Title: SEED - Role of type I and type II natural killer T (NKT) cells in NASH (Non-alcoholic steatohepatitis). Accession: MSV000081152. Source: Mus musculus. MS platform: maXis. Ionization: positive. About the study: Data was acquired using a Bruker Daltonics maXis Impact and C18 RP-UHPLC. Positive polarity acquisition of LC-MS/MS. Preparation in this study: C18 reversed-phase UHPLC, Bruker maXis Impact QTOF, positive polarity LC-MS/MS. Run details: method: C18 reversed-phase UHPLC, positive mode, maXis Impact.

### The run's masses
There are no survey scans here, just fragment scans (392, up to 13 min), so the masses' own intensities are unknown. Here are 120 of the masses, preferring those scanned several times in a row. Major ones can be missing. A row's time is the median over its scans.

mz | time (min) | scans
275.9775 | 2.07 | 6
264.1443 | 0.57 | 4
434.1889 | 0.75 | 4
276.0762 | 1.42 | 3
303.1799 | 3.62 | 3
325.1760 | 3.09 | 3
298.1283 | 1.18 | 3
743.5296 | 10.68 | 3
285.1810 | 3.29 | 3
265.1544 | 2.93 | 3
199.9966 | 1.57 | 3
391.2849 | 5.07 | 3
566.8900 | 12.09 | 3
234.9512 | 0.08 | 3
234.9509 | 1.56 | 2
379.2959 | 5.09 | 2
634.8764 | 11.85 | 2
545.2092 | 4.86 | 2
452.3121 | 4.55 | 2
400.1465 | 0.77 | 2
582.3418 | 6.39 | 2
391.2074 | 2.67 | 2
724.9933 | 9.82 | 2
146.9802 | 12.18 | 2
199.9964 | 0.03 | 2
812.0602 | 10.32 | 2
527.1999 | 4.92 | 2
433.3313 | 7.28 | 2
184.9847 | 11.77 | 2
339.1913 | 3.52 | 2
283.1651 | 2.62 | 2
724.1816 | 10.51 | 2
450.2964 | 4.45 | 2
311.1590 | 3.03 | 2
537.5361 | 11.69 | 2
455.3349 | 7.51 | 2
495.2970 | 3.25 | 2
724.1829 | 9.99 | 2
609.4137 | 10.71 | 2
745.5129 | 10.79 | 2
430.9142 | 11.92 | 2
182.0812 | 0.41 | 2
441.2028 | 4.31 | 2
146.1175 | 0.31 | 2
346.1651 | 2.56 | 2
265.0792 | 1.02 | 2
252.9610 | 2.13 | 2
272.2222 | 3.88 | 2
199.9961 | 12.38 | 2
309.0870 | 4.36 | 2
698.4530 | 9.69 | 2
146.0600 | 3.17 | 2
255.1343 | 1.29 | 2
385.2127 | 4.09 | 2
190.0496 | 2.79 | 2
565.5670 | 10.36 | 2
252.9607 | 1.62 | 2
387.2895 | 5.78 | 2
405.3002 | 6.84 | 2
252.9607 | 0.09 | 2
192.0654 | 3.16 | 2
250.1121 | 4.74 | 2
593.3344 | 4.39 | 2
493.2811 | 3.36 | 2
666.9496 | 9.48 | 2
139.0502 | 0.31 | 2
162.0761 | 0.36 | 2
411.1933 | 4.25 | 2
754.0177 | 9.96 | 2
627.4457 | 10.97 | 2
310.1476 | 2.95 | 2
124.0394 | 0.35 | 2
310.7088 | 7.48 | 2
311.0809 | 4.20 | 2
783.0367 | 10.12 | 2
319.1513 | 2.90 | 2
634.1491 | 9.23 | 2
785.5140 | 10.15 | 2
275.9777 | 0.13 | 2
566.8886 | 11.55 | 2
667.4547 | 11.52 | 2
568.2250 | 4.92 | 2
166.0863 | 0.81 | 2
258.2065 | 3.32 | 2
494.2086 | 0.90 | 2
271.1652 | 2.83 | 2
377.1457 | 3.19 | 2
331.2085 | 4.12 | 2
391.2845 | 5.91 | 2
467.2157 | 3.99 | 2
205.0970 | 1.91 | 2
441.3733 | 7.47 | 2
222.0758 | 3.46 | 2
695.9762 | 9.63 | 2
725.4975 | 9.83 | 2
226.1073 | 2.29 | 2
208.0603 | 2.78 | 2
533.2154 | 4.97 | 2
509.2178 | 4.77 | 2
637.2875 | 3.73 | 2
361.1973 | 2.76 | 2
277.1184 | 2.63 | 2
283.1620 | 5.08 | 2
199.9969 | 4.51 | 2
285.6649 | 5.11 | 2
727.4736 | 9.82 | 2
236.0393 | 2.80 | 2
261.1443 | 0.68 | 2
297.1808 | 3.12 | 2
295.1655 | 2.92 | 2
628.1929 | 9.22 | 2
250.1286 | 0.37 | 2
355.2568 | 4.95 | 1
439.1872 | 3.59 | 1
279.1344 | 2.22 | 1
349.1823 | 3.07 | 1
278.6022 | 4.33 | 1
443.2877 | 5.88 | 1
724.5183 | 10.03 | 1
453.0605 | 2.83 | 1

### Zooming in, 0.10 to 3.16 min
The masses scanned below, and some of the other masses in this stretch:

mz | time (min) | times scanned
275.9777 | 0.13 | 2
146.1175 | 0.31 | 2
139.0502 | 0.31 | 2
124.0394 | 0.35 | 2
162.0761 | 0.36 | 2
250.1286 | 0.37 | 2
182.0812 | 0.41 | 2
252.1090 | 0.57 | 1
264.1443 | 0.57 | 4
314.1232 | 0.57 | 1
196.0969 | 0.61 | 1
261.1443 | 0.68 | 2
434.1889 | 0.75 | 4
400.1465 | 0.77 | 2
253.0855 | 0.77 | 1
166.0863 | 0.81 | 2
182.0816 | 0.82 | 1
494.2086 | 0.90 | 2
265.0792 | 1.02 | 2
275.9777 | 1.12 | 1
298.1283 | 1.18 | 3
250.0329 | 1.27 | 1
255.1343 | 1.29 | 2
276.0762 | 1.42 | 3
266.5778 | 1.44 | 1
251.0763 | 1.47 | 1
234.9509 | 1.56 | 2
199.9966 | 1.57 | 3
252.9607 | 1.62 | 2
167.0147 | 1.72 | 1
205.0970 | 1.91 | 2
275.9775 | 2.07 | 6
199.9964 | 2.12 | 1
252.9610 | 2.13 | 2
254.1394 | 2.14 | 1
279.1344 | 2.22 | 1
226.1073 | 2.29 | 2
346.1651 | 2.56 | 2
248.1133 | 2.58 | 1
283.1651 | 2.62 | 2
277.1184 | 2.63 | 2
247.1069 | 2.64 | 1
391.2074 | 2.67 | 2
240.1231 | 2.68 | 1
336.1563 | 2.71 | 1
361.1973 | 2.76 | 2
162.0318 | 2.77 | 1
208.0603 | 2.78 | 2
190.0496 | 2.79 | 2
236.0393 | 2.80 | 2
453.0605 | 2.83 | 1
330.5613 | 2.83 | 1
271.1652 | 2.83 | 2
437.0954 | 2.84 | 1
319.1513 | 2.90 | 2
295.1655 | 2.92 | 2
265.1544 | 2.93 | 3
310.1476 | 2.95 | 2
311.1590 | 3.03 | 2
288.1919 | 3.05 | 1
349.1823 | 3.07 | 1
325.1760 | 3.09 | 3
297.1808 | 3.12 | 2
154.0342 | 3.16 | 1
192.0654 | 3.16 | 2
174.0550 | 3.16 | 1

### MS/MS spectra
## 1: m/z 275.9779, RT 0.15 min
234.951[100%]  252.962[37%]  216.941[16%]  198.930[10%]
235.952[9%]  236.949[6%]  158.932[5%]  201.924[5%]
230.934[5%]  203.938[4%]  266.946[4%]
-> Reads as inorganic or metal-containing ion.

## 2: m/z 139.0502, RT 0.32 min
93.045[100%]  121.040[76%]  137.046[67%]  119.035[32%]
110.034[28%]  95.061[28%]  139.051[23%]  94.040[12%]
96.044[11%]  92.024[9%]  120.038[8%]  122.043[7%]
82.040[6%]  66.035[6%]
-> Likely Urocanic acid, O=C(O)C=Cc1cnc[nH]1 (C6H6N2O2, [M+H]+). Class: Azoles.
Candidates for C6H6N2O2 [M+H]+, with the chance of each: 0.83 Urocanic acid, O=C(O)C=Cc1cnc[nH]1; 0.06 2-(1H-pyrimidin-6-ylidene)acetic acid, O=C(O)C=C1C=CN=CN1; 0.11 none of these

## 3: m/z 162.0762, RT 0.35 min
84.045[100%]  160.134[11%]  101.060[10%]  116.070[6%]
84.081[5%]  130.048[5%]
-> Likely formula C6H11NO4 ([M+H]+, ion C6H12NO4+). Class: Carboxylic acids and derivatives. A better scan would help confirm this.
Candidates for C6H11NO4 [M+H]+, with the chance of each: 0.24 Glutamic acid gamma methyl ester, COC(=O)CCC(N)C(=O)O; 0.05 methyl glutamate, COC(=O)C(N)CCC(=O)O; 0.71 none of these

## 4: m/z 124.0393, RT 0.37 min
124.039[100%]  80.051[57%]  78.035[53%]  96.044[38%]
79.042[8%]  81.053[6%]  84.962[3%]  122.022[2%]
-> Fragments: 96.044 C5H6NO+, 78.035 C5H4N+. Likely nicotinic acid, O=C(O)c1cccnc1 (C6H5NO2, [M+H]+). Class: Pyridines and derivatives.
Candidates for C6H5NO2 [M+H]+, with the chance of each: 0.89 nicotinic acid, O=C(O)c1cccnc1; 0.11 none of these

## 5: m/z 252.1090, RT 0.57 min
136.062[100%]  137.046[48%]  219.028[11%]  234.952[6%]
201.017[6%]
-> Likely Deoxyadenosine, Nc1ncnc2c1ncn2C1CC(O)C(CO)O1 (C10H13N5O3, [M+H]+). A better scan would help confirm this.
Candidates for C10H13N5O3 [M+H]+, with the chance of each: 0.73 Deoxyadenosine, Nc1ncnc2c1ncn2C1CC(O)C(CO)O1; 0.27 none of these

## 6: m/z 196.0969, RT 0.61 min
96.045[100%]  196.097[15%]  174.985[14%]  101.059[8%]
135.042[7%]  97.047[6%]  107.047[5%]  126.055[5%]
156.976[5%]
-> Composition C10H14NO3+; not identified further. A better scan would help confirm this.
Candidates for C10H13NO3 [M+H]+, with the chance of each: 0.08 1-[5-(hydroxymethyl)oxolan-2-yl]pyridin-4-one, O=c1ccn(C2CCC(CO)O2)cc1; 0.03 1-[5-(hydroxymethyl)oxolan-2-yl]pyridin-2-one, O=c1ccccn1C1CCC(CO)O1; 0.89 none of these

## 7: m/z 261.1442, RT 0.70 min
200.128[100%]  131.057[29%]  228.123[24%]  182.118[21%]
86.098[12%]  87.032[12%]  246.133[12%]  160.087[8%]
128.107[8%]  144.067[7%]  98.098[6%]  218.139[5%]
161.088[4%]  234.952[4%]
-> Ion formula probably C11H21N2O5+.

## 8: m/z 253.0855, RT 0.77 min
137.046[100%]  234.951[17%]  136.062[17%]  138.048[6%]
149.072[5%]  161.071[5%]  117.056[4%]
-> Low-mass fragments fit 137.046 C5H5N4O+, 136.062 C5H6N5+. Often a marker: 136.062 (protonated adenine); isomers are possible.

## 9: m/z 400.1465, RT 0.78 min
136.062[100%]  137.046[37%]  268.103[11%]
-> Assigned product ions: 268.103 C9H18NO8+, 137.046 C5H5N4O+, 136.062 C5H6N5+. Tentatively Nc1ncnc2c1ncn2C1OC(COC2OC(CO)C(O)C2O)C(O)C1O or a related isomer (C15H21N5O8, [M+H]+). Class: Purine nucleosides.
Candidates for C15H21N5O8 [M+H]+, with the chance of each: 0.26 Nc1ncnc2c1ncn2C1OC(COC2OC(CO)C(O)C2O)C(O)C1O; 0.18 Nc1ncnc2c1ncn2C1OC(CO)C(OC2OC(CO)C(O)C2O)C1O; 0.11 Nc1ncnc2c1ncn2C1OC(CO)C(O)C1OC1OC(CO)C(O)C1O; 0.04 Nc1ncnc2c1ncn2C1OC(COC2OCC(O)C(O)C2O)C(O)C1O; 0.04 OCC1OC(Nc2ncnc3c2ncn3C2OC(CO)C(O)C2O)C(O)C1O; 0.37 none of these

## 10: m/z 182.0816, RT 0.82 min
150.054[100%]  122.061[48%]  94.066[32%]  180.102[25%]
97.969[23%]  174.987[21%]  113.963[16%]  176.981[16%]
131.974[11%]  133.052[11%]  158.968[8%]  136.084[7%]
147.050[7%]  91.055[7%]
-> Ion formula probably C9H12NO3+. Possibly formed in the source.

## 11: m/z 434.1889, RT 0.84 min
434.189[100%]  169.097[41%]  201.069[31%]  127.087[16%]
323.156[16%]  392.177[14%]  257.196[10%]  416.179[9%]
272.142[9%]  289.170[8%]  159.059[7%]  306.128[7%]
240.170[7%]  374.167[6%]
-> Likely formula C17H31N5O4S2 ([M+H]+, ion C17H32N5O4S2+). A better scan would help confirm this.

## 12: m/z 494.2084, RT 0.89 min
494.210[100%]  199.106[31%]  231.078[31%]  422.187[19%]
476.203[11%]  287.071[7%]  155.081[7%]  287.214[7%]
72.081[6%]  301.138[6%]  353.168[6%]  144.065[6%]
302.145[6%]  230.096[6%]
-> Low-mass fragments fit 155.081 C7H11N2O2+, 144.065 C6H10NO3+, 72.081 C4H10N+.

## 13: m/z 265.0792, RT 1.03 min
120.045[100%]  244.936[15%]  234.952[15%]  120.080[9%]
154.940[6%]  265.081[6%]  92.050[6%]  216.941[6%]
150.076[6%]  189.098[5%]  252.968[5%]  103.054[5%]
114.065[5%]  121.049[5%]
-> Low-mass fragments fit 150.076 C5H12NO4+.

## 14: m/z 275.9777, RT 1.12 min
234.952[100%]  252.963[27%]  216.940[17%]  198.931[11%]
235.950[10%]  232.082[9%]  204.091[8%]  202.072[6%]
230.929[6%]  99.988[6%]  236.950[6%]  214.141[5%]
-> Reads as inorganic or metal-containing ion.

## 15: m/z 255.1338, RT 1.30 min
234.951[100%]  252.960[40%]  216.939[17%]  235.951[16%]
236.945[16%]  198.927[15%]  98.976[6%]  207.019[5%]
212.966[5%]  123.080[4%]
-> Reads as inorganic or metal-containing ion.

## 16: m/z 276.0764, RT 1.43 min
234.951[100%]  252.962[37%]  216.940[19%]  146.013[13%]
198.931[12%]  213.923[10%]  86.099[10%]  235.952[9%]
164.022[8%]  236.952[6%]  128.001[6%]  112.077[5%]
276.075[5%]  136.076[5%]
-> Reads as metal adduct ion.

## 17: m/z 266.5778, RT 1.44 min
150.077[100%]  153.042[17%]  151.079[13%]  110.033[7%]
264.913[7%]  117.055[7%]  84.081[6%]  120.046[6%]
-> Unknown.

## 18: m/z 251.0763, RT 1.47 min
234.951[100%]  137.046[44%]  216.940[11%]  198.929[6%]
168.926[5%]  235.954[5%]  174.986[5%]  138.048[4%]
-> Ion formula probably C10H11N4O4+. Much of the strong signal is not assigned to this ion.

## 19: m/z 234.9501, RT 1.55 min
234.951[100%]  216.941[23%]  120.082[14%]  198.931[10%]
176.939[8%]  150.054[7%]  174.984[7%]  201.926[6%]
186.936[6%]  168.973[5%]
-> Reads as inorganic or metal-containing ion. A better scan would help confirm this.

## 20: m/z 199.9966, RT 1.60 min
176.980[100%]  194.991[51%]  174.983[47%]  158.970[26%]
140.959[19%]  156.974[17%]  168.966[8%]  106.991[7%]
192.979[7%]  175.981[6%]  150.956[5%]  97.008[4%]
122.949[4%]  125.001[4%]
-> Reads as inorganic or metal-containing ion.

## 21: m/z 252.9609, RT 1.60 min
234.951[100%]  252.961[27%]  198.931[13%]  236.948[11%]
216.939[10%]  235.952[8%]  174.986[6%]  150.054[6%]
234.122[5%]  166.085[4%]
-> Reads as inorganic or metal-containing ion.

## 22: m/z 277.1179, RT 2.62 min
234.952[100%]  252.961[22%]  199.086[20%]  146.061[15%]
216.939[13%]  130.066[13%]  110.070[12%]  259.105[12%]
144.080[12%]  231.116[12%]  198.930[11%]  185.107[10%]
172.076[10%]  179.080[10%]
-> Low-mass fragments fit 130.066 C9H8N+.

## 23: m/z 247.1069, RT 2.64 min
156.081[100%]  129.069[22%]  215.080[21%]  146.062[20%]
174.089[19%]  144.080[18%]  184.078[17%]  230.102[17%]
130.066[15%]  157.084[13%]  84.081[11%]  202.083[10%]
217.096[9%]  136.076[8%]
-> Neutral losses: CH4O to 215.080. Low-mass fragments fit 156.081 C11H10N+, 136.076 C8H10NO+, 84.081 C5H10N+.

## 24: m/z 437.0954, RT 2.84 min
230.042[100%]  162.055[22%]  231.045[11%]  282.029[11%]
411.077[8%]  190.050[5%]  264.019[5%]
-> Assigned ions: 230.042 C10H9NNaO4+, 190.050 C10H8NO3+, 162.055 C9H8NO2+. Ion formula probably C20H18N2NaO8+.

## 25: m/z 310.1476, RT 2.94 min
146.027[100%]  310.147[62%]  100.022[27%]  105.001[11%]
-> Ion formula probably C16H24NO3S+. A better scan would help confirm this.
Candidates for C16H23NO3S [M+H]+, with the chance of each: 0.21 CCC(C)(C)c1ccc(OCC2NC(C(=O)O)CS2)cc1; 0.04 Cc1ccc(C(C)(C)C)c(OCC2NC(C(=O)O)CS2)c1; 0.75 none of these

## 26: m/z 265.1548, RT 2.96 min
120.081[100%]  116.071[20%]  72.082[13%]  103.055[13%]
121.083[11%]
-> Peaks explained: 120.081 C8H10N+, 116.071 C5H10NO2+, 103.055 C8H7+. Likely Phenylalanylvaline, CC(C)C(NC(=O)C(N)Cc1ccccc1)C(=O)O or a close isomer (C14H20N2O3, [M+H]+). Class: Carboxylic acids and derivatives.

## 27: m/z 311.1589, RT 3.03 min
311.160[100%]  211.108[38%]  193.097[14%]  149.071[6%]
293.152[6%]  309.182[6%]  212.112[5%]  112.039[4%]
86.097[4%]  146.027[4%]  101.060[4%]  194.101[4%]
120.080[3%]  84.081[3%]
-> Ion formula probably C15H23N2O5+.

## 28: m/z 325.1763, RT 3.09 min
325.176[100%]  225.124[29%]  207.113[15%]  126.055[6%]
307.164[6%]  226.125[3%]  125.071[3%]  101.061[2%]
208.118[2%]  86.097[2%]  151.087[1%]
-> Candidate ion formulas, none certain: C16H25N2O5+ 0.57. The first would be C16H24N2O5 as [M+H]+. Low-mass fragments fit 126.055 C6H8NO2+.

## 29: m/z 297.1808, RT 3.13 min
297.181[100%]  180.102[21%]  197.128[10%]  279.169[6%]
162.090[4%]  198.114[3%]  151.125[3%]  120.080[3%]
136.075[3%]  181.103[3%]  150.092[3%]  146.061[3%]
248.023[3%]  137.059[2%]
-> Peaks explained: 197.128 C10H17N2O2+, 180.102 C10H14NO2+, 120.080 C8H10N+. Likely formula C15H24N2O4 ([M+H]+, ion C15H25N2O4+).

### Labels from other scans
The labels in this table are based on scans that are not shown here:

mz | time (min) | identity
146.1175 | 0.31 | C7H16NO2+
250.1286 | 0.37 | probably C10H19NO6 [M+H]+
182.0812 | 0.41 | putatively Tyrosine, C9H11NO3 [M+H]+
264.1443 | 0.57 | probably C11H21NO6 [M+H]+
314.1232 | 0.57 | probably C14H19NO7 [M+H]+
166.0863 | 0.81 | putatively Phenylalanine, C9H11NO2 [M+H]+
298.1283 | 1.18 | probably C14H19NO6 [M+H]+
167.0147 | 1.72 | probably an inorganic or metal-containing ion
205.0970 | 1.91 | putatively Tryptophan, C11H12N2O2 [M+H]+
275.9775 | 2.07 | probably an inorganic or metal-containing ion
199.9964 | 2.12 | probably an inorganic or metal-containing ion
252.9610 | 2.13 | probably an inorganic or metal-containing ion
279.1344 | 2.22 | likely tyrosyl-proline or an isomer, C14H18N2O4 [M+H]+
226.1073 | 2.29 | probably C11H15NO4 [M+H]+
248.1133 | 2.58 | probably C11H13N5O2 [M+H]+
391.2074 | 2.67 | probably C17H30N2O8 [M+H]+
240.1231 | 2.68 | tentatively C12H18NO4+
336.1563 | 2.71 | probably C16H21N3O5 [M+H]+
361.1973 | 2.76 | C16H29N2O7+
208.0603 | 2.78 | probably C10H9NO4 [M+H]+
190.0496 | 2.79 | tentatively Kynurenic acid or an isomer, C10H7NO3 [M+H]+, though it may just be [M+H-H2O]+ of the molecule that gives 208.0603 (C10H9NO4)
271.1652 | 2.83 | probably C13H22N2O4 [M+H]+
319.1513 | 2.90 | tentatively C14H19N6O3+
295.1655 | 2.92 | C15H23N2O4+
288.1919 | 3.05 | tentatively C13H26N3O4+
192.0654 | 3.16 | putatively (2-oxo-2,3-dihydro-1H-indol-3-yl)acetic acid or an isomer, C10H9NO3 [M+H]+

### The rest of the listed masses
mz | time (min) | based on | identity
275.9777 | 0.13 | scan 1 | probably an inorganic or metal-containing ion
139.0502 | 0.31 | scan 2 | likely Urocanic acid, C6H6N2O2 [M+H]+
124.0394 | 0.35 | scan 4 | likely nicotinic acid, C6H5NO2 [M+H]+
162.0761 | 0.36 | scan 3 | probably C6H11NO4 [M+H]+
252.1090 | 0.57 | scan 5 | likely Deoxyadenosine, C10H13N5O3 [M+H]+
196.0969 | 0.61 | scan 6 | probably C10H14NO3+
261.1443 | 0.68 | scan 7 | tentatively C11H21N2O5+
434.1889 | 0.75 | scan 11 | probably C17H31N5O4S2 [M+H]+
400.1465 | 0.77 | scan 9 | tentatively Nc1ncnc2c1ncn2C1OC(COC2OC(CO)C(O)C2O)C(O)C1O or an isomer, C15H21N5O8 [M+H]+
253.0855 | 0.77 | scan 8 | unlabelled
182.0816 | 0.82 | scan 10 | tentatively C9H12NO3+
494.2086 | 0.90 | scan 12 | unlabelled
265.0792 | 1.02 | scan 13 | unlabelled
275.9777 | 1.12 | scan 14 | probably an inorganic or metal-containing ion
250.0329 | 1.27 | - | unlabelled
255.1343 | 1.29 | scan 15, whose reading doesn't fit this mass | unlabelled
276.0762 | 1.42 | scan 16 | probably a metal adduct ion
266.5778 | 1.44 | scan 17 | unlabelled
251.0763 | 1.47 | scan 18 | tentatively C10H11N4O4+ (the spectrum may be mixed)
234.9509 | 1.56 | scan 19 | probably an inorganic or metal-containing ion
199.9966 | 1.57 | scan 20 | probably an inorganic or metal-containing ion
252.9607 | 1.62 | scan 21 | probably an inorganic or metal-containing ion
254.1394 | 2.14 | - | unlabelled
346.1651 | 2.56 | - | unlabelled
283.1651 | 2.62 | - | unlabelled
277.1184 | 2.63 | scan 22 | unlabelled
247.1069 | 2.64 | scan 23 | unlabelled
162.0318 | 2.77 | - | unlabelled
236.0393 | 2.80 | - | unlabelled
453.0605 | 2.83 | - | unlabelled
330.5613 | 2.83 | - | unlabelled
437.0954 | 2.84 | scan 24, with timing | probably [2M+Na]+ of the molecule that gives 208.0603 (C10H9NO4)
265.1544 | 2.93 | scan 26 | likely Phenylalanylvaline or an isomer, C14H20N2O3 [M+H]+
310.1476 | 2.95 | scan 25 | tentatively C16H24NO3S+
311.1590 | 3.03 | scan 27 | tentatively C15H23N2O5+
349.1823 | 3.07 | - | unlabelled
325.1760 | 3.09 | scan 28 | unlabelled
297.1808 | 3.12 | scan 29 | probably C15H24N2O4 [M+H]+
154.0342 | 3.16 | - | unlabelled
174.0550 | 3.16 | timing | probably [M+H-H2O]+ of the molecule that gives 192.0654 (putatively (2-oxo-2,3-dihydro-1H-indol-3-yl)acetic acid or an isomer)

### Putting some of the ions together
- At 2.78 min, 2 masses probably come from one molecule, C10H9NO4: 208.0603 [M+H]+ and 437.0954 [2M+Na]+.
- At 3.16 min, 2 masses probably come from one molecule, putatively (2-oxo-2,3-dihydro-1H-indol-3-yl)acetic acid or an isomer (C10H9NO3): 192.0654 [M+H]+ and 174.0550 [M+H-H2O]+.